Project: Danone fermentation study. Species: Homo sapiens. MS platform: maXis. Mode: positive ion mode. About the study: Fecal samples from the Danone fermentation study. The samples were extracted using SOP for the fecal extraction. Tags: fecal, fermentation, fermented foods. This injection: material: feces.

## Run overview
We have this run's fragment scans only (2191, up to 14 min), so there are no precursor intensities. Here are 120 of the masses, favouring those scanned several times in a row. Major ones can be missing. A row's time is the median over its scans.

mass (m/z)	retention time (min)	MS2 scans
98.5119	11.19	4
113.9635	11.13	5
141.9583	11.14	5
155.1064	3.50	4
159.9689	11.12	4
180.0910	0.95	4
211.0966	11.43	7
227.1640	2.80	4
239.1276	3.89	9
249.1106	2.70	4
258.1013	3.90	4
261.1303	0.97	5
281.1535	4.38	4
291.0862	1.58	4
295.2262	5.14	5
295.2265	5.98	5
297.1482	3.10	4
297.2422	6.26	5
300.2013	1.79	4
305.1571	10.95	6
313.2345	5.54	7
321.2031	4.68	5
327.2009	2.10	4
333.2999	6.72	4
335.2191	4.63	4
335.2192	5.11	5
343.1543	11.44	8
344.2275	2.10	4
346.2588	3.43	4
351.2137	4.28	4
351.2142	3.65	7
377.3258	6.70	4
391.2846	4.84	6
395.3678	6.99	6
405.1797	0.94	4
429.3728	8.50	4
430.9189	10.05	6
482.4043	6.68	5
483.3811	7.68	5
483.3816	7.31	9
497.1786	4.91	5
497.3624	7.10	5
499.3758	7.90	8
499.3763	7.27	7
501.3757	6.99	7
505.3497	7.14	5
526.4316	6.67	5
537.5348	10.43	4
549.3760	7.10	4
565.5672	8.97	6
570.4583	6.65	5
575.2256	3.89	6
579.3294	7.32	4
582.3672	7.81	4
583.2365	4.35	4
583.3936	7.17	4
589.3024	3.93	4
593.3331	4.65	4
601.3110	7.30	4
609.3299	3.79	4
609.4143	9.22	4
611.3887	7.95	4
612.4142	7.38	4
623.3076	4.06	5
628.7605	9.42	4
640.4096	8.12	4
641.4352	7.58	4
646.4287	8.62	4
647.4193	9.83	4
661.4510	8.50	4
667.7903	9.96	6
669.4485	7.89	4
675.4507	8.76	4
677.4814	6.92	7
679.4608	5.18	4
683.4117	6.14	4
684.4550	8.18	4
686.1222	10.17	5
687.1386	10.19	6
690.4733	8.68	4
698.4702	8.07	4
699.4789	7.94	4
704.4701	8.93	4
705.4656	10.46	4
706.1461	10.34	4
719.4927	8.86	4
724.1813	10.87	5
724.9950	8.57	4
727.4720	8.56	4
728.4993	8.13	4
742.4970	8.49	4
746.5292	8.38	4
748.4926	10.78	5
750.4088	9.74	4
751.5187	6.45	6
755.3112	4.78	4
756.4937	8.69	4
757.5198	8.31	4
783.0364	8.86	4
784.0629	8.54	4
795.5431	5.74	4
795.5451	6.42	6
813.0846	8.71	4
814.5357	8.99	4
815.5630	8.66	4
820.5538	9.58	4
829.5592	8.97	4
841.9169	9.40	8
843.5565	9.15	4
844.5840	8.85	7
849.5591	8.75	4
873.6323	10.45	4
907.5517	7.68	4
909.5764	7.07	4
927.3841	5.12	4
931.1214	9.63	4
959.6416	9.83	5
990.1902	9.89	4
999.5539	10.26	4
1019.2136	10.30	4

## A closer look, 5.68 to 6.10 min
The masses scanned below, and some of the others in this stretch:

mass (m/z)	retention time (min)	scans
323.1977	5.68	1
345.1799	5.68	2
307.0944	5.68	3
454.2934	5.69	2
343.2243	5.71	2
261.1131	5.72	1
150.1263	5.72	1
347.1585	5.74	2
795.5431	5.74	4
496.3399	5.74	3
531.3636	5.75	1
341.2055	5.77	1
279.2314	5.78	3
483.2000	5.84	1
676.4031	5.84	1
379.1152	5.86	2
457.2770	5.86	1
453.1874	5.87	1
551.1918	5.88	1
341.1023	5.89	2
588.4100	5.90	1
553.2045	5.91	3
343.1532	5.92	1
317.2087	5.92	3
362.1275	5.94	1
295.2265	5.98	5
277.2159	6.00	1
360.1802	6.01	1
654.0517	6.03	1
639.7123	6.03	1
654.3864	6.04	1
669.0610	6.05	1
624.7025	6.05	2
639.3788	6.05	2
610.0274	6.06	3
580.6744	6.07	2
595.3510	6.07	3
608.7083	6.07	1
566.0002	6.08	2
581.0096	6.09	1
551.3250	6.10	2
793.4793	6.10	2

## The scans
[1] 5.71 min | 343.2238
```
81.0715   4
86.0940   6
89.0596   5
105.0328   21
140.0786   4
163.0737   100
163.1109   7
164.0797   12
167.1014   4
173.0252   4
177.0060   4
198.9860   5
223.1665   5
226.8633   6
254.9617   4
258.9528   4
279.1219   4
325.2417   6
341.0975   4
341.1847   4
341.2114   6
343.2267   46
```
Ion formula C20H32NaO3+; adduct and structure open. A better scan would help confirm this.

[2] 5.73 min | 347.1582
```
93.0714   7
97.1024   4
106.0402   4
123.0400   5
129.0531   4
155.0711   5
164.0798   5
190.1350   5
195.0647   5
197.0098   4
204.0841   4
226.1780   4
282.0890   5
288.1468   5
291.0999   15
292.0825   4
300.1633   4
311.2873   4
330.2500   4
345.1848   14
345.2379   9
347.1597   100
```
Ion formula probably C14H29NaO6P+. A better scan would help confirm this.

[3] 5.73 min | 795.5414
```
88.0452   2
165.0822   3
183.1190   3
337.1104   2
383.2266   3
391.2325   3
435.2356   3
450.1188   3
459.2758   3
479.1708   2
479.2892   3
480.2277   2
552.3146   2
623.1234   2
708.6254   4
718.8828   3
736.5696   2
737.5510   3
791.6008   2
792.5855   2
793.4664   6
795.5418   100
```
Ion formula probably C39H80NaO14+. This ion alone may not settle the call.

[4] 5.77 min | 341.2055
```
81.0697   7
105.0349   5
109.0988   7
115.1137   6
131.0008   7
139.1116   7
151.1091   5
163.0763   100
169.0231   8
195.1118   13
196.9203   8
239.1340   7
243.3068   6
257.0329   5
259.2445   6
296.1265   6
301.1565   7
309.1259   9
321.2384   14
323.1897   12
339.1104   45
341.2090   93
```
By mass alone: 139.1116 C9H15O+, 81.0697 C6H9+.

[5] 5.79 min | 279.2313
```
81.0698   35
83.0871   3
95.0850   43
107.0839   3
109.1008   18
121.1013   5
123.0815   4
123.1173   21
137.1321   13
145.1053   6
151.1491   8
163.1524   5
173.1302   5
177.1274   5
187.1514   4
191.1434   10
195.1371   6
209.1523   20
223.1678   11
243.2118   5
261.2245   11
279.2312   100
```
Ion formula C18H31O2+; adduct and structure open. Estimated probability 1.00. Class: Fatty Acyls.
Assigned peaks: m/z 81.0698 C6H9+ (loss of C12H22O2); m/z 95.0850 C7H11+ (loss of C11H20O2); m/z 109.1008 C8H13+ (loss of C10H18O2); m/z 121.1013 C9H13+ (loss of C9H18O2); m/z 123.1173 C9H15+ (loss of C9H16O2); m/z 137.1321 C10H17+ (loss of C8H14O2); m/z 177.1274 C12H17O+ (loss of C6H14O); m/z 191.1434 C13H19O+ (loss of C5H12O); m/z 195.1371 C12H19O2+ (loss of C6H12); m/z 209.1523 C13H21O2+ (loss of C5H10); m/z 223.1678 C14H23O2+ (loss of C4H8); m/z 279.2312 precursor

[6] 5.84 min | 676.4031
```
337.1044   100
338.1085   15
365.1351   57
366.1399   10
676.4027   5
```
Tentative formulas, best first: C30H63NO13P+, score 0.37; C35H59NNaO10+, score 0.13.

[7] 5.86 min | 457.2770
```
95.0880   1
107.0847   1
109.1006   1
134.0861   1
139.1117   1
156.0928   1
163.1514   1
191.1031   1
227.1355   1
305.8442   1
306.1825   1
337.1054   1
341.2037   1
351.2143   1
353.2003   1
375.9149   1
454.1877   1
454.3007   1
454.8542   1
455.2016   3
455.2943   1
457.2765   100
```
Ion formula C22H42NaO8+; adduct and structure open. This ion alone may not settle the call.

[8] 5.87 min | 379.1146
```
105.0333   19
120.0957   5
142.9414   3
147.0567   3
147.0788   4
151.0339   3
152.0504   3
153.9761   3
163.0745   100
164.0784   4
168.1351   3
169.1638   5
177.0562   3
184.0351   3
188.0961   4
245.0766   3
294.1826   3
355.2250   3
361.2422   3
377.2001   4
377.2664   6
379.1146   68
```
Ion formula probably C20H20NaO6+. A better scan would help confirm this. Estimated probability 0.81.
Assigned peaks: m/z 105.0333 C7H5O+; m/z 147.0788 C8H12NaO+; m/z 163.0745 C10H11O2+; m/z 379.1146 precursor

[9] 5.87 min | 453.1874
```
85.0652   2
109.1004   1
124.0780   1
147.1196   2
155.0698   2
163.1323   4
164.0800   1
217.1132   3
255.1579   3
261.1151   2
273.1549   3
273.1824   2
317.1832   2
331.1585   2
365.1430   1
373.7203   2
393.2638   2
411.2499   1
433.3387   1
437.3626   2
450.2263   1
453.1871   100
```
Ion formula probably C24H30NaO7+. A better scan would help confirm this.

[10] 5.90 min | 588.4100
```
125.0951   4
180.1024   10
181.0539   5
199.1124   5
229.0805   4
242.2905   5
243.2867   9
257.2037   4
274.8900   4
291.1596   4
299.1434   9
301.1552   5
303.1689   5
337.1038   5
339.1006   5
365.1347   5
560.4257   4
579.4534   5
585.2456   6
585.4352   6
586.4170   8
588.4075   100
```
Ion formula probably C30H55N5NaO5+. This ion alone may not settle the call.

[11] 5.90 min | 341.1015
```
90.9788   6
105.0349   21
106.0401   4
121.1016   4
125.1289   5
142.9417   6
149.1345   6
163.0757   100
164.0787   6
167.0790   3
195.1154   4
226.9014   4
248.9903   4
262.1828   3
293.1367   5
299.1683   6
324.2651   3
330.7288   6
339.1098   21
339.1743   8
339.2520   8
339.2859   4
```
Ion formula probably C19H17O6+. A better scan would help confirm this. Estimated probability 0.84.
Assigned peaks: m/z 163.0757 C10H11O2+ (loss of C9H6O4)

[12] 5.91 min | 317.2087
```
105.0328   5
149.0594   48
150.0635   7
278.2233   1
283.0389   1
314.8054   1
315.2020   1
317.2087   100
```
Ion formula probably C18H30NaO3+. A better scan would help confirm this. Estimated probability 0.84.
Assigned peaks: m/z 105.0328 C7H5O+; m/z 149.0594 C9H9O2+; m/z 317.2087 precursor

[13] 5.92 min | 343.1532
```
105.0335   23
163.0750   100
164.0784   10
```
[M+H]+ of C20H22O5; probably Di(propylene glycol) dibenzoate, CC(COCC(C)OC(=O)c1ccccc1)OC(=O)c1ccccc1 or a near isomer. Estimated probability 0.84. Class: Benzene and substituted derivatives.
Candidates for C20H22O5 [M+H]+, with the chance of each: Di(propylene glycol) dibenzoate, CC(COCC(C)OC(=O)c1ccccc1)OC(=O)c1ccccc1 0.34; 2-(2-benzoyloxypropoxy)propyl benzoate, CC(COC(=O)c1ccccc1)OCC(C)OC(=O)c1ccccc1 0.11; 3-(3-benzoyloxypropoxy)propyl benzoate, O=C(OCCCOCCCOC(=O)c1ccccc1)c1ccccc1 0.10; 2-(1-benzoyloxypropan-2-yloxy)propyl benzoate, CC(COC(=O)c1ccccc1)OC(C)COC(=O)c1ccccc1 0.09; not listed 0.36
Assigned peaks: m/z 105.0335 C7H5O+; m/z 163.0750 C10H11O2+ (loss of C10H12O3)

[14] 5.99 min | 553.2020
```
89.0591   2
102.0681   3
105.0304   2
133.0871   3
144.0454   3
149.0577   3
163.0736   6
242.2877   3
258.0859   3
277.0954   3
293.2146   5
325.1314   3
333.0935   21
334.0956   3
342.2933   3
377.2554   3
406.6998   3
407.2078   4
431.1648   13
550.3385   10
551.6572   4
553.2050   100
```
Ion formula probably C28H34NaO10+. A better scan would help confirm this. Estimated probability 0.78.
Candidates for C28H34O10 [M+Na]+, with the chance of each: bis[2-(2-benzoyloxyethoxy)ethyl] hexanedioate, O=C(CCCCC(=O)OCCOCCOC(=O)c1ccccc1)OCCOCCOC(=O)c1ccccc1 0.22; not listed 0.78
Assigned peaks: m/z 89.0591 C4H9O2+; m/z 105.0304 C5H6NaO+; m/z 149.0577 C7H10NaO2+; m/z 163.0736 C8H12NaO2+; m/z 258.0859 C13H15NaO4+•; m/z 333.0935 C15H18NaO7+; m/z 407.2078 C22H31O7+ (loss of C6H3NaO3); m/z 431.1648 C21H28NaO8+ (loss of C7H6O2); m/z 553.2050 precursor

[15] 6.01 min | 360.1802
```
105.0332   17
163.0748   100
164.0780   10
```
[M+NH4]+ of C20H22O5; best candidate, uncertain: Di(propylene glycol) dibenzoate, CC(COCC(C)OC(=O)c1ccccc1)OC(=O)c1ccccc1. Estimated probability 0.51. Class: Benzene and substituted derivatives.
Candidates for C20H22O5 [M+NH4]+, with the chance of each: Di(propylene glycol) dibenzoate, CC(COCC(C)OC(=O)c1ccccc1)OC(=O)c1ccccc1 0.51; 2-(2-benzoyloxypropoxy)propyl benzoate, CC(COC(=O)c1ccccc1)OCC(C)OC(=O)c1ccccc1 0.14; 2-(1-benzoyloxypropan-2-yloxy)propyl benzoate, CC(COC(=O)c1ccccc1)OC(C)COC(=O)c1ccccc1 0.06; 3-(3-benzoyloxypropoxy)propyl benzoate, O=C(OCCCOCCCOC(=O)c1ccccc1)c1ccccc1 0.04; not listed 0.25
Assigned peaks: m/z 105.0332 C7H5O+; m/z 163.0748 C10H11O2+ (loss of C10H15NO3)

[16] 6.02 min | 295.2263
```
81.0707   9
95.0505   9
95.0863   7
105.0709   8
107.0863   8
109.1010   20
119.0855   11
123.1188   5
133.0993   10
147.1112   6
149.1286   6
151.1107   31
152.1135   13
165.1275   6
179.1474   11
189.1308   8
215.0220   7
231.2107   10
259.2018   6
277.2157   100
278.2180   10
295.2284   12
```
Ion formula C18H31O3+; adduct and structure open. A better scan would help confirm this. Estimated probability 0.97.
Assigned peaks: m/z 81.0707 C6H9+; m/z 95.0863 C7H11+; m/z 107.0863 C8H11+ (loss of C10H20O3); m/z 109.1010 C8H13+ (loss of C10H18O3); m/z 119.0855 C9H11+ (loss of C9H20O3); m/z 151.1107 C10H15O+ (loss of C8H16O2); m/z 165.1275 C11H17O+ (loss of C7H14O2); m/z 231.2107 C17H27+ (loss of CH2O2 + H2O); m/z 277.2157 C18H29O2+ (loss of H2O); m/z 295.2284 precursor

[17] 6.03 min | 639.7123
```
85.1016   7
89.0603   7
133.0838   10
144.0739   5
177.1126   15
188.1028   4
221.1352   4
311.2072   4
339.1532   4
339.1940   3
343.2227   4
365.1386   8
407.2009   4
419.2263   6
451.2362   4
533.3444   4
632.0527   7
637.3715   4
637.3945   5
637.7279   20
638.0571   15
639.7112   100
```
By mass alone: 89.0603 C4H9O2+, 85.1016 C6H13+. Possible markers: 89.0603 (polyethylene glycol unit).

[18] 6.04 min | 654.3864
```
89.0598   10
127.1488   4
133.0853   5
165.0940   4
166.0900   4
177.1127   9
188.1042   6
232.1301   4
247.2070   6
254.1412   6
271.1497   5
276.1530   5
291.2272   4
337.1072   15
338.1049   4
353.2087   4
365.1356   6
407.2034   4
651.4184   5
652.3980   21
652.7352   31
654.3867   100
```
By mass alone: 127.1488 C9H19+, 89.0598 C4H9O2+. Possible markers: 89.0598 (polyethylene glycol unit).

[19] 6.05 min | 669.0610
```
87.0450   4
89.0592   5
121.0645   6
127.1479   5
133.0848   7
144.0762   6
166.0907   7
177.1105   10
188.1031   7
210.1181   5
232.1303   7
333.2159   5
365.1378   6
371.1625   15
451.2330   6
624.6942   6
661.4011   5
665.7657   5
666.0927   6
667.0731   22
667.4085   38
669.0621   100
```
By mass alone: 144.0762 C5H10N3O2+, 127.1479 C9H19+, 89.0592 C4H9O2+.

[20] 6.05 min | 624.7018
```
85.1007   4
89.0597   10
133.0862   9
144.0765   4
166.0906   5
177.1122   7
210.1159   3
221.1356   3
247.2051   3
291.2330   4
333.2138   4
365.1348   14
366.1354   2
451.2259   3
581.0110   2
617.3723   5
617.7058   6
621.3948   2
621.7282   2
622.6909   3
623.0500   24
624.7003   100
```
By mass alone: 133.0862 C6H13O3+, 89.0597 C4H9O2+, 85.1007 C6H13+. Possible markers: 133.0862 (polyethylene glycol unit), 89.0597 (polyethylene glycol unit).

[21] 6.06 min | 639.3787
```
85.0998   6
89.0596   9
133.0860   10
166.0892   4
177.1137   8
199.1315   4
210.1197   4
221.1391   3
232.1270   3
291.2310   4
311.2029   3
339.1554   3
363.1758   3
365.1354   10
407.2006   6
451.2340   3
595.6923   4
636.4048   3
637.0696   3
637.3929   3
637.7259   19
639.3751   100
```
By mass alone: 133.0860 C6H13O3+, 89.0596 C4H9O2+. Possible markers: 133.0860 (polyethylene glycol unit), 89.0596 (polyethylene glycol unit).

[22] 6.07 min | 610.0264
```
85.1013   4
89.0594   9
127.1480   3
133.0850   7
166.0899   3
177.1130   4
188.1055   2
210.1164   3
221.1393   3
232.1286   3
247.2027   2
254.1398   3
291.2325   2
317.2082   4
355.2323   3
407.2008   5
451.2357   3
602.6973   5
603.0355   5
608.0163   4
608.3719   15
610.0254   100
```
By mass alone: 127.1480 C9H19+, 89.0594 C4H9O2+, 85.1013 C6H13+. Possible markers: 89.0594 (polyethylene glycol unit).

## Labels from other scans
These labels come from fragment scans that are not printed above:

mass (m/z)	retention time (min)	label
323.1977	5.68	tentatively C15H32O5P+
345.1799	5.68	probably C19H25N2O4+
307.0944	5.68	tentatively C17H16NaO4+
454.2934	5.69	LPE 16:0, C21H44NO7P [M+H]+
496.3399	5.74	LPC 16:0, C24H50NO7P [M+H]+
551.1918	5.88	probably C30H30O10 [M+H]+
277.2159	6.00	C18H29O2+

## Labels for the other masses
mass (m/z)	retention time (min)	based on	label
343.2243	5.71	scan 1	probably C20H32NaO3+
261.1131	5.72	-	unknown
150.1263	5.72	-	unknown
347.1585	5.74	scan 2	tentatively C14H29NaO6P+
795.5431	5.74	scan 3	tentatively C39H80NaO14+
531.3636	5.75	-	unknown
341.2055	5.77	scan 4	unknown
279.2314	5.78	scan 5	C18H31O2+
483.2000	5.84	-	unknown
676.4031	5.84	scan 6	unknown
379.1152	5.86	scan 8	tentatively C20H20NaO6+
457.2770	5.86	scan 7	probably C22H42NaO8+
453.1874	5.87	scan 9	tentatively C24H30NaO7+
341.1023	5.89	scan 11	tentatively C19H17O6+
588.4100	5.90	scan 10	tentatively C30H55N5NaO5+
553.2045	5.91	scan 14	tentatively C28H34NaO10+
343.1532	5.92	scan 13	likely Di(propylene glycol) dibenzoate or an isomer, C20H22O5 [M+H]+, usually a lab contaminant
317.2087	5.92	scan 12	tentatively C18H30NaO3+
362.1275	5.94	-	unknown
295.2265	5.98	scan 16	probably C18H31O3+
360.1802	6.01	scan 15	tentatively Di(propylene glycol) dibenzoate, C20H22O5 [M+NH4]+, usually a lab contaminant
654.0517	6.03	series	probably an ethoxylated polymer, in a series with steps of C2H4O
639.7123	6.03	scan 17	unknown
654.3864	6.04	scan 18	unknown
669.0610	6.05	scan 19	unknown
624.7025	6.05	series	probably an ethoxylated polymer, in a series with steps of C2H4O
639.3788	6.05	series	probably an ethoxylated polymer, in a series with steps of C2H4O
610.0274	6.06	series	probably an ethoxylated polymer, in a series with steps of C2H4O
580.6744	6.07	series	probably an ethoxylated polymer, in a series with steps of C2H4O
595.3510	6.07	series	probably an ethoxylated polymer, in a series with steps of C2H4O
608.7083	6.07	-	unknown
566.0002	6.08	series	probably an ethoxylated polymer, in a series with steps of C2H4O
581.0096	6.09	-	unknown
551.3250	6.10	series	probably an ethoxylated polymer, in a series with steps of C2H4O
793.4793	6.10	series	probably an ethoxylated polymer, in a series with steps of C2H4O